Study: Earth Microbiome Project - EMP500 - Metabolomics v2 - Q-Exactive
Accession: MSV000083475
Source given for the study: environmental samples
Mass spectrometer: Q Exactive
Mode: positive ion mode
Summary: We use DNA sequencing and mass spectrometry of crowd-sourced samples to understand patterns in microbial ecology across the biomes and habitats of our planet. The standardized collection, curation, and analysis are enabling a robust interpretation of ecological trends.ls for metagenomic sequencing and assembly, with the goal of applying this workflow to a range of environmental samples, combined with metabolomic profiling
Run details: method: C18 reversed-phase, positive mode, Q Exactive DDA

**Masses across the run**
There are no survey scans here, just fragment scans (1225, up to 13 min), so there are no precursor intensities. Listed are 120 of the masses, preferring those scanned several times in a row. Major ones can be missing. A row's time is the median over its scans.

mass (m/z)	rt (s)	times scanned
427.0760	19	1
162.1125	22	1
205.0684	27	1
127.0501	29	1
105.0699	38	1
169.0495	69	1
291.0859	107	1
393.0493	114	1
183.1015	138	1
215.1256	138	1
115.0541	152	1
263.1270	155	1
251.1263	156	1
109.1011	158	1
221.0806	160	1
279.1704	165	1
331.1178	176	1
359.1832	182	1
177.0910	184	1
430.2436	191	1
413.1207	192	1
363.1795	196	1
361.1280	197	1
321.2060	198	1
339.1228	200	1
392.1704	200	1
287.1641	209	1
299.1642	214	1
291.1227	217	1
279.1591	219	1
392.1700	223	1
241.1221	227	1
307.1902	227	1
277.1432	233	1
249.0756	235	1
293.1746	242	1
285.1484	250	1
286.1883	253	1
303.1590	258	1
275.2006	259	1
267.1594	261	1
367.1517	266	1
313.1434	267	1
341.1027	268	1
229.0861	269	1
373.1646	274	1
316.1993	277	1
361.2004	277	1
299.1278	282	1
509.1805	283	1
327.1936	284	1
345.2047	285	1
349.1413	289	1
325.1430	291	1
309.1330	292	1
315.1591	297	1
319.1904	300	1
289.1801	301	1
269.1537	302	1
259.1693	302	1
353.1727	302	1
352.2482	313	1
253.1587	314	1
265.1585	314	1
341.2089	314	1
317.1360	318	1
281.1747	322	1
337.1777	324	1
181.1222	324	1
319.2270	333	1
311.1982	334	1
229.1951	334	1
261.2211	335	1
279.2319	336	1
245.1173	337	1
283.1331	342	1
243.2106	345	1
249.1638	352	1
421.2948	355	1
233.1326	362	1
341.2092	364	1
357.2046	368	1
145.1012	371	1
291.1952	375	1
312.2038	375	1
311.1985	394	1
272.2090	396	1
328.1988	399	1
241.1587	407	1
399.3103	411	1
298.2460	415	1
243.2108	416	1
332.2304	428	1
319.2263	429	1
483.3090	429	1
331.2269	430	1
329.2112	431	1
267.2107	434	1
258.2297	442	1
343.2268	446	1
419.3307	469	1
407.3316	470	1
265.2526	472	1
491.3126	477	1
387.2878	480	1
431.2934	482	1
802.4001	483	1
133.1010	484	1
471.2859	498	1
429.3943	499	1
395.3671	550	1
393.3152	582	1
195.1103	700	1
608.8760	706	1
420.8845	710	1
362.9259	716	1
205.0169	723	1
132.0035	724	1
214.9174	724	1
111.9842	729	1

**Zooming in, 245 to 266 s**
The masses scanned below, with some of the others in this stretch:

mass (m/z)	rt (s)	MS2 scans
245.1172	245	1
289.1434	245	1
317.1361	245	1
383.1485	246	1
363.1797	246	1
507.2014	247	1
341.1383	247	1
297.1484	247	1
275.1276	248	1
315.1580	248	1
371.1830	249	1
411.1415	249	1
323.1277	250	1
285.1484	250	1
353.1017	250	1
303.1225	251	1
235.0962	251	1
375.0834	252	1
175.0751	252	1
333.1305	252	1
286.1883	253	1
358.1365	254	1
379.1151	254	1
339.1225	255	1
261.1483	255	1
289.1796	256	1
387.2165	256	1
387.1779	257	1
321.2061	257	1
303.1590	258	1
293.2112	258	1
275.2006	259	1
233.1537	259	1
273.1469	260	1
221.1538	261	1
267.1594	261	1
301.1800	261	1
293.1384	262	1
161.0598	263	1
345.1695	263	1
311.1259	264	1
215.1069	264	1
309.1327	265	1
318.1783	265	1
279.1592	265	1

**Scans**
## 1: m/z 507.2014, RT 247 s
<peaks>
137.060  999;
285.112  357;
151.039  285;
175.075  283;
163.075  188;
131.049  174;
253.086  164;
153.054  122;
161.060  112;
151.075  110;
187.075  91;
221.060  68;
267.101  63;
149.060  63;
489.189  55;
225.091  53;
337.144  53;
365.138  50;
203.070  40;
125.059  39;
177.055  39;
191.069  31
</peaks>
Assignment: Ion formula C29H31O8+; adduct and structure open.
Annotated peaks:
131.049 C9H7O+
137.060 C8H9O2+
149.060 C9H9O2+
151.039 C8H7O3+
151.075 C9H11O2+
153.054 C8H9O3+
161.060 C10H9O2+
163.075 C10H11O2+
175.075 C11H11O2+
187.075 C12H11O2+
221.060 C15H9O2+
225.091 C15H13O2+
253.086 C16H13O3+
267.101 C17H15O3+
285.112 C17H17O4+
337.144 C21H21O4+
365.138 C22H21O5+
489.189 C29H29O7+ loss of H2O

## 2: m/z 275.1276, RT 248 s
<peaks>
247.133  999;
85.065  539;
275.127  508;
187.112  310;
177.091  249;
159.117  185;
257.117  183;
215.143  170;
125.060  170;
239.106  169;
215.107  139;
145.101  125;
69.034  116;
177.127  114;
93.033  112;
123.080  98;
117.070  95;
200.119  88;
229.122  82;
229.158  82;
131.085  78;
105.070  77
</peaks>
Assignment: Ion formula C16H19O4+; adduct and structure open.
Annotated peaks:
69.034 C4H5O+
85.065 C5H9O+
93.033 C6H5O+
105.070 C8H9+
117.070 C9H9+
123.080 C8H11O+
125.060 C7H9O2+
177.091 C11H13O2+ loss of C5H6O2
177.127 C12H17O+ loss of C4H2O3
187.112 C13H15O+ loss of C3H4O3
215.107 C14H15O2+ loss of C2H4O2
229.122 C15H17O2+ loss of CH2O2
239.106 C16H15O2+ loss of 2 H2O
247.133 C15H19O3+ loss of CO
257.117 C16H17O3+ loss of H2O
275.127 C16H19O4+ (precursor)

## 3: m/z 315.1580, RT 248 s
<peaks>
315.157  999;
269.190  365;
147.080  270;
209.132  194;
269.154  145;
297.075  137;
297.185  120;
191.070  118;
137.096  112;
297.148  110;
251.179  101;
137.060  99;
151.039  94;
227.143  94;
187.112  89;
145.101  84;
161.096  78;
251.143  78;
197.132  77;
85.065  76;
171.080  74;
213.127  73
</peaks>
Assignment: C17H24NaO4+; most likely C17H24O4 as [M+Na]+. No structure assigned.
Annotated peaks:
85.065 C5H9O+
137.060 C8H9O2+
137.096 C9H13O+
147.080 C10H11O+
151.039 C8H7O3+
161.096 C11H13O+
171.080 C12H11O+
187.112 C13H15O+
191.070 C11H11O3+
197.132 C15H17+
209.132 C16H17+
213.127 C15H17O+
227.143 C16H19O+
315.157 C17H24NaO4+ (precursor)

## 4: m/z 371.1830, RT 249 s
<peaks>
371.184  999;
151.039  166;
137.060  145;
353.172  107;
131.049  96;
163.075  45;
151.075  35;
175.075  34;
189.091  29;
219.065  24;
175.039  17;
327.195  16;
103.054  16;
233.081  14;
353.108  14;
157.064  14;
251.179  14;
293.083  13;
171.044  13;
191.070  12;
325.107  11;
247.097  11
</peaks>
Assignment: Tentative composition C20H28NaO5+.
Annotated peaks:
103.054 C8H7+
131.049 C9H7O+
137.060 C8H9O2+
151.039 C8H7O3+
151.075 C9H11O2+
157.064 C11H9O+
163.075 C10H11O2+
171.044 C11H7O2+
175.039 C10H7O3+
175.075 C11H11O2+
189.091 C12H13O2+
191.070 C11H11O3+
219.065 C12H11O4+
233.081 C13H13O4+
247.097 C14H15O4+
251.179 C19H23+
353.172 C20H26NaO4+ loss of H2O
371.184 C20H28NaO5+ (precursor)

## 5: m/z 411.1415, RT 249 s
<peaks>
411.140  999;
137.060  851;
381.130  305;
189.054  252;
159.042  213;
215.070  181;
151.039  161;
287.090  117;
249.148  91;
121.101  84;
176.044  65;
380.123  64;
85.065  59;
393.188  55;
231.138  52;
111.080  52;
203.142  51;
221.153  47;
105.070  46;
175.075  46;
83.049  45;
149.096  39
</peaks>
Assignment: C21H24NaO7+; most likely C21H24O7 as [M+Na]+. No structure assigned.
Chance of each structure for C21H24O7 [M+Na]+:
Trachelogenin, COc1cc(CC2(O)C(=O)OCC2Cc2ccc(OC)c(OC)c2)ccc1O, p=0.26
other, p=0.74
Annotated peaks:
83.049 C5H7O+
85.065 C5H9O+
105.070 C8H9+
111.080 C7H11O+
137.060 C8H9O2+
149.096 C10H13O+
151.039 C8H7O3+
159.042 C8H8NaO2+
175.075 C11H11O2+
189.054 C11H9O3+
203.142 C14H19O+
215.070 C13H11O3+
221.153 C14H21O2+
231.138 C15H19O2+
249.148 C15H21O3+
381.130 C20H22NaO6+ loss of CH2O
411.140 C21H24NaO7+ (precursor)

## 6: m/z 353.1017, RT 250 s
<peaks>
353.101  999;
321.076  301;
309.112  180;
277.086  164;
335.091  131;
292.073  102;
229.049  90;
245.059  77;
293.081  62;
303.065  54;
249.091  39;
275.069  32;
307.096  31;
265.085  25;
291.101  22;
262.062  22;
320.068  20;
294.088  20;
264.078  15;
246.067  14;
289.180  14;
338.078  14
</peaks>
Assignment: Ion formula C20H17O6+; adduct and structure open. Class: Arylnaphthalene lignans.
Annotated peaks:
229.049 C13H9O4+
245.059 C17H9O2+
249.091 C17H13O2+
265.085 C17H13O3+ loss of C3H4O3
275.069 C18H11O3+ loss of C2H6O3
277.086 C18H13O3+ loss of C2H4O3
291.101 C19H15O3+ loss of CH2O3
292.073 C18H12O4+•
293.081 C18H13O4+ loss of C2H4O2
303.065 C19H11O4+
307.096 C19H15O4+ loss of CH2O2
309.112 C19H17O4+ loss of CO2
321.076 C19H13O5+ loss of CH4O
335.091 C20H15O5+ loss of H2O
353.101 C20H17O6+ (precursor)

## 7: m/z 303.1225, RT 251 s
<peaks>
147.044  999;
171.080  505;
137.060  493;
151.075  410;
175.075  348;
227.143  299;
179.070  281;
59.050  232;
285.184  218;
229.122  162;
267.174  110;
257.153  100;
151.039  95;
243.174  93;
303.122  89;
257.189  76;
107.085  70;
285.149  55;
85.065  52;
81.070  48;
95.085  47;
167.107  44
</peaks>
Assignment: Tentative composition C17H19O5+.
Annotated peaks:
59.050 C3H7O+
81.070 C6H9+
85.065 C5H9O+
95.085 C7H11+
107.085 C8H11+
137.060 C8H9O2+
147.044 C9H7O2+
151.039 C8H7O3+
151.075 C9H11O2+
167.107 C10H15O2+
171.080 C12H11O+
175.075 C11H11O2+
179.070 C10H11O3+
229.122 C15H17O2+ loss of C2H2O3
303.122 C17H19O5+ (precursor)

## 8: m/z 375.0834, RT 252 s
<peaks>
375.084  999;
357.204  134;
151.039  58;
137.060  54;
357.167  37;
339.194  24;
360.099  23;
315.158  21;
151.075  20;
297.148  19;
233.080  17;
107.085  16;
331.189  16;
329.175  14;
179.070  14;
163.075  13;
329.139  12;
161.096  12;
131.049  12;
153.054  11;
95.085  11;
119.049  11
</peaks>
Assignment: Ion formula C20H16NaO6+; adduct and structure open. Another ion of the same compound would help confirm this.

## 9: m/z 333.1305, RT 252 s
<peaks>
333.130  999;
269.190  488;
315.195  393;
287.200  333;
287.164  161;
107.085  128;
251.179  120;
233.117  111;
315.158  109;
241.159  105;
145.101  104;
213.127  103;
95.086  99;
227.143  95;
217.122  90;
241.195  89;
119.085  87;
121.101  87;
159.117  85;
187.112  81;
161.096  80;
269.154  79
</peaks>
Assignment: Ion formula C16H22NaO6+; adduct and structure open. Another ion of the same compound would help confirm this.

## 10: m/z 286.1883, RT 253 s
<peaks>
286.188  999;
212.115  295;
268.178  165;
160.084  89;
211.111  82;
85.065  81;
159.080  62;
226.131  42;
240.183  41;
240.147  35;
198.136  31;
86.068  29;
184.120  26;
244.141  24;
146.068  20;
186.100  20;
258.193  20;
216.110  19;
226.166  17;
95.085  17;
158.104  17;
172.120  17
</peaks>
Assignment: Ion formula C19H25O2+; adduct and structure open. The selected precursor is its M+1 isotope peak.

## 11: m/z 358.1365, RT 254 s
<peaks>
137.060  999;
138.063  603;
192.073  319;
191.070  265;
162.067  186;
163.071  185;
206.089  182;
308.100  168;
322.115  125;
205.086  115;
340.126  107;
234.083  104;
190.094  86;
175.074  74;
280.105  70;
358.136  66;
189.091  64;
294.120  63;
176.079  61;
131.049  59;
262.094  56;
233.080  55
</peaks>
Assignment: Mass differences fit H2O to 340.126, 2 H2O to 322.115. Fragments with one fitting formula: 137.060 C8H9O2+. Formula: undetermined. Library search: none.

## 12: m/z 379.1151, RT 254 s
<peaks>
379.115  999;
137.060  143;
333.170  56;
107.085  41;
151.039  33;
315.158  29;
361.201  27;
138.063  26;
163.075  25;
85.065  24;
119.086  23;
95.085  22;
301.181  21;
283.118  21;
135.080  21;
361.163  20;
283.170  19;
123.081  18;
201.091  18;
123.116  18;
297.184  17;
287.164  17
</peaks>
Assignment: Tentative composition C20H20NaO6+.
Chance of each structure for C20H20O6 [M+Na]+:
Conidendrin, COc1cc(C2c3cc(O)c(OC)cc3CC3C(=O)OCC32)ccc1O, p=0.25
Acutissimalignan b, COc1cc(C=C2C(=O)OCC2Cc2ccc(O)c(OC)c2)ccc1O, p=0.05
other, p=0.70
Annotated peaks:
85.065 C5H9O+
95.085 C7H11+
107.085 C8H11+
119.086 C9H11+
123.081 C8H11O+
123.116 C9H15+
135.080 C9H11O+
137.060 C8H9O2+
151.039 C8H7O3+
163.075 C10H11O2+
201.091 C13H13O2+
379.115 C20H20NaO6+ (precursor)

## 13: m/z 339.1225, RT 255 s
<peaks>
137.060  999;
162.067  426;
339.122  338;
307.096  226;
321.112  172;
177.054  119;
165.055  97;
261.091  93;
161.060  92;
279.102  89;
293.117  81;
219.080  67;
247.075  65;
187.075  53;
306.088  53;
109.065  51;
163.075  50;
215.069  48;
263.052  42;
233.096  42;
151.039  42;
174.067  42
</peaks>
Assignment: Ion formula C20H19O5+; adduct and structure open.
Annotated peaks:
109.065 C7H9O+
137.060 C8H9O2+
151.039 C8H7O3+
161.060 C10H9O2+
162.067 C10H10O2+•
163.075 C10H11O2+
165.055 C9H9O3+
177.054 C10H9O3+
187.075 C12H11O2+
219.080 C16H11O+
233.096 C17H13O+
247.075 C17H11O2+ loss of C3H8O3
261.091 C18H13O2+ loss of C2H6O3
279.102 C18H15O3+ loss of C2H4O2
293.117 C19H17O3+ loss of CH2O2
307.096 C19H15O4+ loss of CH4O
321.112 C20H17O4+ loss of H2O
339.122 C20H19O5+ (precursor)

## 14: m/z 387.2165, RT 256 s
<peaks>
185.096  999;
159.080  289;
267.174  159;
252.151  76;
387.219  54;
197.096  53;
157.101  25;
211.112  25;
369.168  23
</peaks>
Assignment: Ion formula C23H31O5+; adduct and structure open.
Annotated peaks:
159.080 C11H11O+
185.096 C13H13O+
197.096 C14H13O+
267.174 C19H23O+
387.219 C23H31O5+ (precursor)

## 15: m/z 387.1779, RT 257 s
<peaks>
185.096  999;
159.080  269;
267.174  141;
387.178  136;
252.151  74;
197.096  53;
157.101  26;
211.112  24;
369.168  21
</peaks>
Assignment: Tentative composition C20H28NaO6+.
Annotated peaks:
159.080 C11H11O+
185.096 C13H13O+
197.096 C14H13O+
267.174 C19H23O+
387.178 C20H28NaO6+ (precursor)

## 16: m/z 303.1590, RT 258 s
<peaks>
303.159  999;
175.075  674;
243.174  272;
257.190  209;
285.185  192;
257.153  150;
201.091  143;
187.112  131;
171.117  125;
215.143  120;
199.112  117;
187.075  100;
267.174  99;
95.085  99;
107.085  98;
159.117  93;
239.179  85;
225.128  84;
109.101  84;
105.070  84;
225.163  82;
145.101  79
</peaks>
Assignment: Ion formula C18H23O4+; adduct and structure open.
Annotated peaks:
95.085 C7H11+
105.070 C8H9+
107.085 C8H11+
109.101 C8H13+
171.117 C13H15+
175.075 C11H11O2+
187.075 C12H11O2+
187.112 C13H15O+
199.112 C14H15O+
201.091 C13H13O2+
215.143 C15H19O+ loss of C3H4O3
225.128 C16H17O+ loss of C2H6O3
225.163 C17H21+ loss of CH2O4
257.153 C17H21O2+ loss of CH2O2
303.159 C18H23O4+ (precursor)

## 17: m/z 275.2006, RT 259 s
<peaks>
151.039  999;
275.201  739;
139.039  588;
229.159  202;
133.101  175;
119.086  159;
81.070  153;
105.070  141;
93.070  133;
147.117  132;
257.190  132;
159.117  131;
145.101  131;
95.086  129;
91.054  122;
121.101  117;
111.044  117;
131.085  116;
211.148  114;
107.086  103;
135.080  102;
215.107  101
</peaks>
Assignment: Ion formula C18H27O2+; adduct and structure open.
Annotated peaks:
81.070 C6H9+
91.054 C7H7+
93.070 C7H9+
95.086 C7H11+
105.070 C8H9+
107.086 C8H11+
111.044 C6H7O2+
119.086 C9H11+
135.080 C9H11O+
211.148 C16H19+
229.159 C16H21O+ loss of C2H6O
257.190 C18H25O+ loss of H2O
275.201 C18H27O2+ (precursor)

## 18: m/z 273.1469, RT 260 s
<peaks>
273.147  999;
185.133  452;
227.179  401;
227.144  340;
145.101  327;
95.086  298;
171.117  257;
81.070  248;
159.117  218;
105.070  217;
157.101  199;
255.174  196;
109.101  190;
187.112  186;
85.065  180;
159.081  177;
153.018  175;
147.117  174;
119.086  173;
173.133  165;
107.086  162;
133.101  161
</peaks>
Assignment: Fragments with one fitting formula: 173.133 C13H17+, 171.117 C13H15+, 157.101 C12H13+, 119.086 C9H11+, 109.101 C8H13+, 107.086 C8H11+, 105.070 C8H9+, 95.086 C7H11+, 85.065 C5H9O+, 81.070 C6H9+. Formula: undetermined. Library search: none.

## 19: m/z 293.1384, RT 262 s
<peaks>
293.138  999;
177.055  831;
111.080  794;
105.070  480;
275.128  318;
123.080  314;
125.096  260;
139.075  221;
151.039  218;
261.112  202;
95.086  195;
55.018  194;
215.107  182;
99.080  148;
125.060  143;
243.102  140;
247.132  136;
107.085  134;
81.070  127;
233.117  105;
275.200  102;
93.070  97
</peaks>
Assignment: Ion formula C16H21O5+; adduct and structure open.
Annotated peaks:
55.018 C3H3O+
81.070 C6H9+
93.070 C7H9+
95.086 C7H11+
99.080 C6H11O+
105.070 C8H9+
107.085 C8H11+
111.080 C7H11O+
123.080 C8H11O+
125.060 C7H9O2+
125.096 C8H13O+
139.075 C8H11O2+
151.039 C8H7O3+
177.055 C10H9O3+
215.107 C14H15O2+ loss of C2H6O3
233.117 C14H17O3+ loss of C2H4O2
243.102 C15H15O3+
247.132 C15H19O3+ loss of CH2O2
261.112 C15H17O4+ loss of CH4O
275.128 C16H19O4+ loss of H2O
293.138 C16H21O5+ (precursor)

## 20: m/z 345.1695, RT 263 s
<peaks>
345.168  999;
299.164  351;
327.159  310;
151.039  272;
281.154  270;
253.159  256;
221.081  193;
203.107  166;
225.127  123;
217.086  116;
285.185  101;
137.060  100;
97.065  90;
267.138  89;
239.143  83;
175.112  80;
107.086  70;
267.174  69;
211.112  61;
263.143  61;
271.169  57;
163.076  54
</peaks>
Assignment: Ion formula C20H25O5+; adduct and structure open.
Annotated peaks:
97.065 C6H9O+
107.086 C8H11+
137.060 C8H9O2+
151.039 C8H7O3+
163.076 C10H11O2+
175.112 C12H15O+
203.107 C13H15O2+
211.112 C15H15O+
217.086 C13H13O3+
221.081 C12H13O4+
225.127 C16H17O+
239.143 C17H19O+
253.159 C18H21O+ loss of C2H4O4
263.143 C19H19O+
267.138 C18H19O2+ loss of C2H6O3
267.174 C19H23O+ loss of CH2O4
271.169 C18H23O2+ loss of C2H2O3
281.154 C19H21O2+ loss of CH2O2 + H2O
299.164 C19H23O3+ loss of CH2O2
327.159 C20H23O4+ loss of H2O
345.168 C20H25O5+ (precursor)

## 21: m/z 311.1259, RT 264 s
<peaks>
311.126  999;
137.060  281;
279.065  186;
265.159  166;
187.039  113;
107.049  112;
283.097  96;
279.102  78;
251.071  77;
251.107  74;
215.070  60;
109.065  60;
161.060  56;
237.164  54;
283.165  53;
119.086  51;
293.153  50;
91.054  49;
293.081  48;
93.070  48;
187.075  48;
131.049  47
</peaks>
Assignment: Fragments with one fitting formula: 137.060 C8H9O2+, 119.086 C9H11+, 109.065 C7H9O+, 107.049 C7H7O+, 93.070 C7H9+, 91.054 C7H7+. Possible markers: 91.054 (benzyl or tropylium). Formula: undetermined. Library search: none.

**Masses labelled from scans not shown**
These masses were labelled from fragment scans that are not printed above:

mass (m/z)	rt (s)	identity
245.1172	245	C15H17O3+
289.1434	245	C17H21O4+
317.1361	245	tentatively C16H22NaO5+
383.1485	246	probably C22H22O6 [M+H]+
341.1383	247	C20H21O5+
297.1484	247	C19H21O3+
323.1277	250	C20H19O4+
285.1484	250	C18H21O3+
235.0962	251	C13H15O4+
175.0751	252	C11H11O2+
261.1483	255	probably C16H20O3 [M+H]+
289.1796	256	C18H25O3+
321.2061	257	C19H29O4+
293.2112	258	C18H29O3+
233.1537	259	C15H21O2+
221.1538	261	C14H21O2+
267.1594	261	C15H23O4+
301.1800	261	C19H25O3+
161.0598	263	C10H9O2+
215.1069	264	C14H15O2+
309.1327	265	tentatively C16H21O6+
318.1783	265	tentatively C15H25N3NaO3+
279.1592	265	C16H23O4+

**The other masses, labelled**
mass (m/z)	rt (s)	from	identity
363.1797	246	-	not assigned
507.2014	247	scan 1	C29H31O8+
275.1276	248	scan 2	C16H19O4+
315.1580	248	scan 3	probably C17H24O4 [M+Na]+
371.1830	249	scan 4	tentatively C20H28NaO5+
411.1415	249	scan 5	probably C21H24O7 [M+Na]+
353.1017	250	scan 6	C20H17O6+
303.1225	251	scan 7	tentatively C17H19O5+
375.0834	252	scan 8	probably C20H16NaO6+
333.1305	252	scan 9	probably C16H22NaO6+
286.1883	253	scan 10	perhaps an isotope peak of C19H25O2+
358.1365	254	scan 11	not assigned
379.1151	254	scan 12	tentatively C20H20NaO6+
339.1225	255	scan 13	C20H19O5+
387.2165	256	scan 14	C23H31O5+
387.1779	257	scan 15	tentatively C20H28NaO6+
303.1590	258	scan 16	C18H23O4+
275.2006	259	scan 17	C18H27O2+
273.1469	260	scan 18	not assigned
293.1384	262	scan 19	C16H21O5+
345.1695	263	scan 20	C20H25O5+
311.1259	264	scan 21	not assigned